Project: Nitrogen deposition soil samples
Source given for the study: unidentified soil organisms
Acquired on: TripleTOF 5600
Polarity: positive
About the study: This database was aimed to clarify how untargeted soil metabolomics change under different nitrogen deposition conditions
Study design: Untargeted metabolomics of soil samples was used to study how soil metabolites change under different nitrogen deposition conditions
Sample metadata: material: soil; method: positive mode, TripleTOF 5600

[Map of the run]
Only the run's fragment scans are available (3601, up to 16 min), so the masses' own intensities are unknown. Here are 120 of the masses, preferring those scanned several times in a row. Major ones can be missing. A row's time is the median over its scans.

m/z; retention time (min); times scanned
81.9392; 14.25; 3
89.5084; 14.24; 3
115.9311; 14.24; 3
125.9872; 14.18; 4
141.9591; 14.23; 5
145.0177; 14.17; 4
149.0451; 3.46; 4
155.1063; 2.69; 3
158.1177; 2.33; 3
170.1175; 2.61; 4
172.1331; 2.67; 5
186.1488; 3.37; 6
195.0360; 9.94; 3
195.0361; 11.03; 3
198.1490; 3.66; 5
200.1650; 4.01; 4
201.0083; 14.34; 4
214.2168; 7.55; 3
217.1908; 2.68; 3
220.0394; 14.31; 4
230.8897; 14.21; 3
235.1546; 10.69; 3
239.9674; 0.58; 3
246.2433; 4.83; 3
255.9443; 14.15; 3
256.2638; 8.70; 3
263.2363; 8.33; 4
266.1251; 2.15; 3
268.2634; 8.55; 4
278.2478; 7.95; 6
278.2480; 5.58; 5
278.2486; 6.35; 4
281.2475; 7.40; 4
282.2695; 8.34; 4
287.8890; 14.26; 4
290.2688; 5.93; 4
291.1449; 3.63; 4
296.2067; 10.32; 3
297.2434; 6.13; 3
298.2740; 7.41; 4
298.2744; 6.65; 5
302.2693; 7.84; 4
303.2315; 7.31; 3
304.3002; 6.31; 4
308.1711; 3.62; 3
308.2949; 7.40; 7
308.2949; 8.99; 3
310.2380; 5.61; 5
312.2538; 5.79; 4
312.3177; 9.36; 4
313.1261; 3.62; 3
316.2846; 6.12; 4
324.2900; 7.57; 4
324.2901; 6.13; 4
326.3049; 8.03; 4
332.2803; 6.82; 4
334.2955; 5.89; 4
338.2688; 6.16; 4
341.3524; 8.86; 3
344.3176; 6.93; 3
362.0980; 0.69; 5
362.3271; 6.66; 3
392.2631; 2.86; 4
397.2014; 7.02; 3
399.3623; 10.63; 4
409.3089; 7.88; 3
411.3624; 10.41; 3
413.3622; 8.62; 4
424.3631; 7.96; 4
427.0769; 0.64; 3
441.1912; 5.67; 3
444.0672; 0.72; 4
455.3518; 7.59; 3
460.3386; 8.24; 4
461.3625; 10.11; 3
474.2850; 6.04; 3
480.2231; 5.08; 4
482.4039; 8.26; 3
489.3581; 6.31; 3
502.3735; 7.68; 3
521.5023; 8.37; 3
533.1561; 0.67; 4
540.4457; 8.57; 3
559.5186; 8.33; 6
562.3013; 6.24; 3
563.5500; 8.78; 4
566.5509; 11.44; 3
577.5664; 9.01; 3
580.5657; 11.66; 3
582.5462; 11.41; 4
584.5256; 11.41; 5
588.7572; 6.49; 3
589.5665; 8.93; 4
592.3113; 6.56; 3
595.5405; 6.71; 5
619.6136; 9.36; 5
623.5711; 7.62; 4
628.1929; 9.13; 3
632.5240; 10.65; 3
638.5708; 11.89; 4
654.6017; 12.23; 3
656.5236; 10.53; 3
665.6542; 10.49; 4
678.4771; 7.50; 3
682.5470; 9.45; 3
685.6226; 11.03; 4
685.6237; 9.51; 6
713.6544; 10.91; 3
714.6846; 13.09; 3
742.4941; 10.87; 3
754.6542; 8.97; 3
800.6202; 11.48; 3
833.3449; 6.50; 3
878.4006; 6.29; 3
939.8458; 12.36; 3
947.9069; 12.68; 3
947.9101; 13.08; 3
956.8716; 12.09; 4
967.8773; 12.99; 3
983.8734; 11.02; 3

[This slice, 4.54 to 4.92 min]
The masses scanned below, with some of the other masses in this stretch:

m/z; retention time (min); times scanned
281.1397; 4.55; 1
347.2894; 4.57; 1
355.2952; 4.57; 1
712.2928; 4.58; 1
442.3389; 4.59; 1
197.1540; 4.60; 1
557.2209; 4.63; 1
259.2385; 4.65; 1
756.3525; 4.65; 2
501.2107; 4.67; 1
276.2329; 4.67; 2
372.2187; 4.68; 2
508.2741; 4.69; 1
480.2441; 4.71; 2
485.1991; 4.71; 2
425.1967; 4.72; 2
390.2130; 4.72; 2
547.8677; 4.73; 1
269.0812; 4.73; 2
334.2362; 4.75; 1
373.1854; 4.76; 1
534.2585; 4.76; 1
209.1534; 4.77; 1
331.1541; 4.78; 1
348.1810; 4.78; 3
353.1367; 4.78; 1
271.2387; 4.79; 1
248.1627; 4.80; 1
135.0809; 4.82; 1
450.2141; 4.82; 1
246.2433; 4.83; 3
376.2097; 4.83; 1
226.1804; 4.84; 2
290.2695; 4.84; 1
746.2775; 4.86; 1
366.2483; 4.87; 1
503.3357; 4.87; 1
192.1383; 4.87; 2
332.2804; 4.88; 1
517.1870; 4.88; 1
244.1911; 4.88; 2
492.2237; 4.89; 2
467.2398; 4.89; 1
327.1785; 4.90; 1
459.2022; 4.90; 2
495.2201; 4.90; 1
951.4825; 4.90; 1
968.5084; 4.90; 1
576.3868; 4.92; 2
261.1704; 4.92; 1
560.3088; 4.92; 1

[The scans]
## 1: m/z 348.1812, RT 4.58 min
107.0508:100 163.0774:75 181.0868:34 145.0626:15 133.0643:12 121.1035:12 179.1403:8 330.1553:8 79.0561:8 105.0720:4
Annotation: Tentatively OCC(O)COc1ccc(Cc2ccc(OCC3CO3)cc2)cc1 (C19H22O5, [M+NH4]+). Class: Benzene and substituted derivatives.
Possible structures for C19H22O5 [M+NH4]+ (probability): OCC(O)COc1ccc(Cc2ccc(OCC3CO3)cc2)cc1 (0.61); not listed (0.39)
Peak formulas, by exact mass: 181.0868 = C10H13O3+; 163.0774 = C10H11O2+; 133.0643 = C9H9O+; 107.0508 = C7H7O+

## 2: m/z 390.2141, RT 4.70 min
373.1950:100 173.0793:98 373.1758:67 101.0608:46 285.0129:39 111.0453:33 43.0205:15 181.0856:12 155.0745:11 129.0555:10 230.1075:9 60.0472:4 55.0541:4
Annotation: The ion is C18H32NO8+. A better scan would help confirm this.

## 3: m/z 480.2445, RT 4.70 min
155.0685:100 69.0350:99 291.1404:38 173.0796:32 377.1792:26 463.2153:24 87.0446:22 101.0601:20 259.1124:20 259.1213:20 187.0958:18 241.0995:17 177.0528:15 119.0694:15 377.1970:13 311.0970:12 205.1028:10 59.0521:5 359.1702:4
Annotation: Ion C21H38NO11+, likely [M+NH4]+ of C21H34O11; structure open. Class: Carboxylic acids and derivatives.
Possible structures for C21H34O11 [M+NH4]+ (probability): COC(=O)CC(C)OC(=O)CC(C)OC(=O)CC(C)OC(=O)CC(C)OC(=O)CC(C)O (in silico) (0.20); not listed (0.80)
Peak formulas, by exact mass: 463.2153 = C21H35O11+ (NH3 lost); 377.1792 = C17H29O9+; 359.1702 = C17H27O8+; 311.0970 = C11H19O10+; 259.1124 = C19H15O+; 205.1028 = C16H13+; 187.0958 = C9H15O4+; 119.0694 = C5H11O3+; 101.0601 = C5H9O2+; 87.0446 = C4H7O2+; 69.0350 = C4H5O+

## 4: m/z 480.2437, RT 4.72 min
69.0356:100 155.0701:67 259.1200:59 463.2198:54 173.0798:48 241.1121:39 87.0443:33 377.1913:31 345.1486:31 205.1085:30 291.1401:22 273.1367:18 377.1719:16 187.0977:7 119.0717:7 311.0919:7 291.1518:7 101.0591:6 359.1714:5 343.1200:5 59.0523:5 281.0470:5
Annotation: The ion is C21H38NO11+. Class: Carboxylic acids and derivatives.
Peak formulas, by exact mass: 463.2198 = C21H35O11+ (NH3 lost); 359.1714 = C17H27O8+; 273.1367 = C13H21O6+; 259.1200 = C12H19O6+; 205.1085 = C9H17O5+; 187.0977 = C9H15O4+; 173.0798 = C8H13O4+; 155.0701 = C8H11O3+; 119.0717 = C5H11O3+; 101.0591 = C5H9O2+; 87.0443 = C4H7O2+

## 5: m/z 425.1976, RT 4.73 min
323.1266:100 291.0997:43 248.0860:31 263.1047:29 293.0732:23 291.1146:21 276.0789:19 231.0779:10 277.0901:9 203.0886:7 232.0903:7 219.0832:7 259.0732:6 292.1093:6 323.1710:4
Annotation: Ion C25H29O6+, likely [M+H]+ of C25H28O6; structure open.
Peak formulas, by exact mass: 323.1266 = C20H19O4+; 291.0997 = C19H15O3+; 219.0832 = C16H11O+

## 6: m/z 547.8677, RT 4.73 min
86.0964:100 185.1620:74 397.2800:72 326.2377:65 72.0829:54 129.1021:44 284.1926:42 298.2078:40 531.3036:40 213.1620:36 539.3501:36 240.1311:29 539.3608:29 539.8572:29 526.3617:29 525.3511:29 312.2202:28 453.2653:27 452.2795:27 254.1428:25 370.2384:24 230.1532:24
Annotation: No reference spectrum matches. No formula scored well. Low-mass fragments fit 86.0964 C5H12N+. Commonly read as 86.0964 (leucine or isoleucine immonium), though other structures fit.

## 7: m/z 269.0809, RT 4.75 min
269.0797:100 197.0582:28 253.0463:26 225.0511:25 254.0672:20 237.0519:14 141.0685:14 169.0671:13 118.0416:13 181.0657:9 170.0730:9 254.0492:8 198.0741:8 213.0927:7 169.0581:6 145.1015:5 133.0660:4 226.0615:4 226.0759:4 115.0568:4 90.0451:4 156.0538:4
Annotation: The ion is C16H13O4+.

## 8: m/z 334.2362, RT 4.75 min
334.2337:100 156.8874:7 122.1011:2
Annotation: Ion formula probably C18H33NNaO3+. This ion alone may not settle the call.

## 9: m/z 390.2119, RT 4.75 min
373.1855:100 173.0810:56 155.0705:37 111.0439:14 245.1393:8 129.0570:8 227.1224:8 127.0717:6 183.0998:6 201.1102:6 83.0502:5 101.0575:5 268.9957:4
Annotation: Ion C18H32NO8+, likely [M+NH4]+ of C18H28O8; structure open. Class: Carboxylic acids and derivatives.
Possible structures for C18H28O8 [M+NH4]+ (probability): O=C1CCCCC(=O)OCCOC(=O)CCCCC(=O)OCCCCO1 (in silico) (0.11); not listed (0.89)
Peak formulas, by exact mass: 373.1855 = C18H29O8+ (NH3 lost); 245.1393 = C12H21O5+; 173.0810 = C8H13O4+; 155.0705 = C8H11O3+; 111.0439 = C6H7O2+; 83.0502 = C5H7O+

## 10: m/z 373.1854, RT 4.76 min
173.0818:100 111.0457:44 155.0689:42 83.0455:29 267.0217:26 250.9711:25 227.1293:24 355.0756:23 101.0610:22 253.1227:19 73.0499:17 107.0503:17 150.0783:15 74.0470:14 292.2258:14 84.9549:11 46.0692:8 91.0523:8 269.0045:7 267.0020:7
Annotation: Appears at about the same time as scan 9, and together they fit one molecule, C18H28O8, as [M+NH4]+ there and [M+H]+ here. From this scan alone: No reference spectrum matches. No formula scored well. Mass differences fit C6H10O4 to 227.1293. Low-mass fragments fit 111.0457 C6H7O2+.

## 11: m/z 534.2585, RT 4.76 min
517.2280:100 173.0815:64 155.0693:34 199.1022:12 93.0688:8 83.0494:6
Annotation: Ion C24H40NO12+, likely [M+NH4]+ of C24H36O12; structure open.
Possible structures for C24H36O12 [M+NH4]+ (probability): O=C1CCCCC(=O)OCCOC(=O)CCCCC(=O)OCCOC(=O)CCCCC(=O)OCCO1 (in silico) (0.22); not listed (0.78)
Peak formulas, by exact mass: 517.2280 = C24H37O12+ (NH3 lost); 173.0815 = C8H13O4+; 155.0693 = C8H11O3+; 93.0688 = C7H9+; 83.0494 = C5H7O+

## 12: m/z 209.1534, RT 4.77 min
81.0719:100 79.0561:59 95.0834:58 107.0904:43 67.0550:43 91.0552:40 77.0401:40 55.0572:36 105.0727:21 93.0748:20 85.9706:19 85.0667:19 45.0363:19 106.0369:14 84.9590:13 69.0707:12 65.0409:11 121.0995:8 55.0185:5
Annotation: The ion is C13H21O2+. This ion alone may not settle the call. Much of the strong signal is not assigned to this ion.

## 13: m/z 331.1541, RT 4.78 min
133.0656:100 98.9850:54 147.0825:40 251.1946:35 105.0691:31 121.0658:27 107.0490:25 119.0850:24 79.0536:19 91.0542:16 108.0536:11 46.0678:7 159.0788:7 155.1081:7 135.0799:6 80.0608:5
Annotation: Ion C19H23O5+, likely [M+H]+ of C19H22O5; structure open.
Peak formulas, by exact mass: 155.1081 = C9H15O2+; 147.0825 = C10H11O+; 135.0799 = C9H11O+; 133.0656 = C9H9O+; 121.0658 = C8H9O+; 119.0850 = C9H11+; 107.0490 = C7H7O+; 105.0691 = C8H9+; 91.0542 = C7H7+; 79.0536 = C6H7+

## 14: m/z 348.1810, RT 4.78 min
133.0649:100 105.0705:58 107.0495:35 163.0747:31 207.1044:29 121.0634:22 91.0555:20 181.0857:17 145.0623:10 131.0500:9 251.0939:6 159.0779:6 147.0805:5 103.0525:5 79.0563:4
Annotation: Ion C19H26NO5+, likely [M+NH4]+ of C19H22O5; structure open.
Possible structures for C19H22O5 [M+NH4]+ (probability): OCC(O)COc1ccc(Cc2ccc(OCC3CO3)cc2)cc1 (0.18); OCC(O)COc1ccccc1Cc1ccccc1OCC1CO1 (0.06); OCC(O)COc1ccccc1Cc1ccc(OCC2CO2)cc1 (0.05); not listed (0.71)
Peak formulas, by exact mass: 251.0939 = C13H15O5+ (C6H11N lost); 181.0857 = C10H13O3+; 163.0747 = C10H11O2+; 147.0805 = C10H11O+; 133.0649 = C9H9O+; 131.0500 = C9H7O+; 107.0495 = C7H7O+; 105.0705 = C8H9+; 91.0555 = C7H7+

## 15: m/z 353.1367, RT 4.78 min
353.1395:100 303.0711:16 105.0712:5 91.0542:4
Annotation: Comes out with scan 13, and the two masses fit one molecule, C19H22O5, as [M+H]+ there and [M+Na]+ here. The ion is then C19H22NaO5+.

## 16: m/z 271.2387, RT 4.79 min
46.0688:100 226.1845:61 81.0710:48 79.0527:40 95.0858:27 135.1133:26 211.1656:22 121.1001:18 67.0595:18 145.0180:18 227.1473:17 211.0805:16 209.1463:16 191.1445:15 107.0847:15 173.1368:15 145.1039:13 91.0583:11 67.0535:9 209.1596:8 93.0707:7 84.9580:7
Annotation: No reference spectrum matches. No formula scored well. Low-mass fragments fit 95.0858 C7H11+, 93.0707 C7H9+, 81.0710 C6H9+.

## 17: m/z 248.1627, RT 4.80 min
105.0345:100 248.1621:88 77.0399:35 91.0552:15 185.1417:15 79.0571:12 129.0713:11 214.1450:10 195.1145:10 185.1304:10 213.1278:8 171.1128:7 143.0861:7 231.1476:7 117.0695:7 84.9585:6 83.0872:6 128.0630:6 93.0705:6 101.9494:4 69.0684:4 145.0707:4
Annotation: The ion is C13H23NNaO2+. This ion alone may not settle the call.
Peak formulas, by exact mass: 248.1621 = precursor; 143.0861 = C11H11+; 129.0713 = C10H9+; 117.0695 = C9H9+; 105.0345 = C7H5O+; 93.0705 = C7H9+; 91.0552 = C7H7+; 83.0872 = C6H11+; 77.0399 = C6H5+

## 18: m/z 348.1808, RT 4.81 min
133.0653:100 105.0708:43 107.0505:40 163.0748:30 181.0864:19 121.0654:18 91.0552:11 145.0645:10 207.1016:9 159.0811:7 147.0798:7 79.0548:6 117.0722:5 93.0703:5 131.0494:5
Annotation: The ion is C19H26NO5+.
Peak formulas, by exact mass: 207.1016 = C12H15O3+; 181.0864 = C10H13O3+; 163.0748 = C10H11O2+; 159.0811 = C11H11O+; 147.0798 = C10H11O+; 145.0645 = C10H9O+; 133.0653 = C9H9O+; 131.0494 = C9H7O+; 121.0654 = C8H9O+; 107.0505 = C7H7O+; 105.0708 = C8H9+; 93.0703 = C7H9+; 91.0552 = C7H7+; 79.0548 = C6H7+

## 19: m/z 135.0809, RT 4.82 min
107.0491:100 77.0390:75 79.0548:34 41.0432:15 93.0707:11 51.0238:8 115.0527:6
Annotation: The ion is C9H11O+.
Peak formulas, by exact mass: 107.0491 = C7H7O+ (C2H4 lost); 93.0707 = C7H9+ (C2H2O lost); 79.0548 = C6H7+ (C3H4O lost); 77.0390 = C6H5+ (C3H6O lost); 51.0238 = C4H3+ (C5H8O lost)

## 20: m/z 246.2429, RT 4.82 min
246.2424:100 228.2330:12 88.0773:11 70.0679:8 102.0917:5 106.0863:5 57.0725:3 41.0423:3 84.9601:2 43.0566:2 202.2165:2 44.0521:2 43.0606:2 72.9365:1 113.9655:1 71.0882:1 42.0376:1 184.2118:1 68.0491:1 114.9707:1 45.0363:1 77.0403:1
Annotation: The ion is C14H32NO2+. A better scan would help confirm this.
Possible structures (probability): 2-[decyl(2-hydroxyethyl)amino]ethanol, CCCCCCCCCCN(CCO)CCO as [M+H]+ (0.47); Myristic acid, CCCCCCCCCCCCCC(=O)O as [M+NH4]+ (0.15); 2-[2-hydroxyethyl(8-methylnonyl)amino]ethanol, CC(C)CCCCCCCN(CCO)CCO as [M+H]+ (0.03); not listed (0.35)
Peak formulas, by exact mass: 246.2424 = precursor; 228.2330 = C14H30NO+ (H2O lost); 202.2165 = C12H28NO+ (C2H4O lost); 106.0863 = C4H12NO2+; 102.0917 = C5H12NO+; 88.0773 = C4H10NO+; 68.0491 = C4H6N+

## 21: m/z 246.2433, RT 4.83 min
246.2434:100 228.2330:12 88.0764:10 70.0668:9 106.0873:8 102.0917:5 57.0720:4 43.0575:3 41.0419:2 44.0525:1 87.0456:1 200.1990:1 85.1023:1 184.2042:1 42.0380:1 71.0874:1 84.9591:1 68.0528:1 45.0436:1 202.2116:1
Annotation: The ion is C14H32NO2+.
Peak formulas, by exact mass: 246.2434 = precursor; 228.2330 = C14H30NO+ (H2O lost); 87.0456 = C4H7O2+; 85.1023 = C6H13+

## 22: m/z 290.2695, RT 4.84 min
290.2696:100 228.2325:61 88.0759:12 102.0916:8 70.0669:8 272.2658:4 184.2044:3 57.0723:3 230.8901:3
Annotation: [M+H]+ of C16H35NO3; a weak lead is 2-[decyl-[2-(2-hydroxyethoxy)ethyl]amino]ethanol, CCCCCCCCCCN(CCO)CCOCCO or something close to it. Class: Organonitrogen compounds.
Peak formulas, by exact mass: 290.2696 = precursor; 228.2325 = C14H30NO+ (C2H6O2 lost); 102.0916 = C5H12NO+; 88.0759 = C4H10NO+; 70.0669 = C4H8N+

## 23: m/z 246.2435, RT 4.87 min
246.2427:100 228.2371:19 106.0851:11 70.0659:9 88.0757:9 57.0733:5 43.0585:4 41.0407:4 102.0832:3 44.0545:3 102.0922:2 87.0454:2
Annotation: The ion is C14H32NO2+. A better scan would help confirm this.

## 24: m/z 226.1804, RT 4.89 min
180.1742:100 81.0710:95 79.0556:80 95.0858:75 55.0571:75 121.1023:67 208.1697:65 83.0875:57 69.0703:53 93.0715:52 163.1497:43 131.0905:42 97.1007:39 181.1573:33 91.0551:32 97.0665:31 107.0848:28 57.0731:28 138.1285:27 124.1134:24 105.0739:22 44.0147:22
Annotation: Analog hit: FA 13:1;O2 | [M+H-H2O]+ | delta -0.9840 | +HN -O. Ion formula C13H24NO2+. The scaffold is a hypothesis.
Peak formulas, by exact mass: 180.1742 = C12H22N+ (CH2O2 lost); 163.1497 = C12H19+ (CH5NO2 lost); 138.1285 = C9H16N+ (C4H8O2 lost); 124.1134 = C8H14N+; 121.1023 = C9H13+; 107.0848 = C8H11+; 97.1007 = C7H13+; 97.0665 = C6H9O+; 95.0858 = C7H11+; 93.0715 = C7H9+; 81.0710 = C6H9+; 79.0556 = C6H7+; 69.0703 = C5H9+

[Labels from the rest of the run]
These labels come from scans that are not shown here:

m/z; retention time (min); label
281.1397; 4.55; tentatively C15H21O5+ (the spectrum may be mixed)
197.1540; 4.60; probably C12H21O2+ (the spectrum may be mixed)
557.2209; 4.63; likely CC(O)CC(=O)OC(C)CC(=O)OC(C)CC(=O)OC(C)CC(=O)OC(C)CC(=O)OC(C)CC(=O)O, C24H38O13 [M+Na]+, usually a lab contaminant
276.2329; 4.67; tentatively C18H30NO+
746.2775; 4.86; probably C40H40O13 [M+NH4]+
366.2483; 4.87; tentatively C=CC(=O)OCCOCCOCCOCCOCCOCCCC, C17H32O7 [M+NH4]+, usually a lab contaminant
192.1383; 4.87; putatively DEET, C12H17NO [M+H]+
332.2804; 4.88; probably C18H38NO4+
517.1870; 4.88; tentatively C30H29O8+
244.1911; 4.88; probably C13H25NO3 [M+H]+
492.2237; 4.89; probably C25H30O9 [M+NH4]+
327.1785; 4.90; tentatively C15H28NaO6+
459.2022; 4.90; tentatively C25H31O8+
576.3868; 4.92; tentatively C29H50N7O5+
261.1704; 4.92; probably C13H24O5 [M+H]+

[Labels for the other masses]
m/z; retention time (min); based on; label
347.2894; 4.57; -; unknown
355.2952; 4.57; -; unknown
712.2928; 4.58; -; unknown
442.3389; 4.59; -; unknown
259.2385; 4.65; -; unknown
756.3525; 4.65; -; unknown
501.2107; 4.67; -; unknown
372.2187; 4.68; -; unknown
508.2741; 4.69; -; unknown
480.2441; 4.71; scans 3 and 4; probably C21H34O11 [M+NH4]+
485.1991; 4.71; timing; probably [M+Na]+ of the molecule that gives 480.2441 (C21H34O11)
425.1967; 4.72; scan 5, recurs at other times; probably C25H28O6 [M+H]+ (perhaps background, or a peak's tail)
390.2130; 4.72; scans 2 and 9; probably C18H28O8 [M+NH4]+
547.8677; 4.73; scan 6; unknown
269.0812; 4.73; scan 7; probably C16H13O4+
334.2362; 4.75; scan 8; tentatively C18H33NNaO3+
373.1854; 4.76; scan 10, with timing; probably [M+H]+ of the molecule that gives 390.2130 (C18H28O8)
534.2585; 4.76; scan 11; probably C24H36O12 [M+NH4]+
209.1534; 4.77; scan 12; probably C13H21O2+ (the spectrum may be mixed)
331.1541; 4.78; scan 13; probably C19H22O5 [M+H]+
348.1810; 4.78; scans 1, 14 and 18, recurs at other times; tentatively OCC(O)COc1ccc(Cc2ccc(OCC3CO3)cc2)cc1, C19H22O5 [M+NH4]+ (perhaps background, or a peak's tail)
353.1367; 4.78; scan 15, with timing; probably [M+Na]+ of the molecule that gives 331.1541 (C19H22O5)
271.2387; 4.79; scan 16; unknown
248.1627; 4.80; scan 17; probably C13H23NNaO2+
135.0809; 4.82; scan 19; C9H11O+
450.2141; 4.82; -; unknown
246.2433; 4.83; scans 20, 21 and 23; probably C14H32NO2+
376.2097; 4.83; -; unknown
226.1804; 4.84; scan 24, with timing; probably [M+H-H2O]+ of the molecule that gives 244.1911 (C13H25NO3)
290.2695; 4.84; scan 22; tentatively 2-[decyl-[2-(2-hydroxyethoxy)ethyl]amino]ethanol or an isomer, C16H35NO3 [M+H]+, usually a lab contaminant
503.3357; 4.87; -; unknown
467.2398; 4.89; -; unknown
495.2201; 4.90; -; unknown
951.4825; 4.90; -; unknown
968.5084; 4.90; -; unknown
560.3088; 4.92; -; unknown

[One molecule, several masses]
- At 4.71 min, 2 masses probably come from one molecule, C21H34O11: 480.2441 [M+NH4]+ and 485.1991 [M+Na]+.
- At 4.72 min, 2 masses probably come from one molecule, C18H28O8: 390.2130 [M+NH4]+ and 373.1854 [M+H]+.
- At 4.78 min, 2 masses probably come from one molecule, C19H22O5: 331.1541 [M+H]+ and 353.1367 [M+Na]+.
- At 4.88 min, 2 masses probably come from one molecule, C13H25NO3: 244.1911 [M+H]+ and 226.1804 [M+H-H2O]+.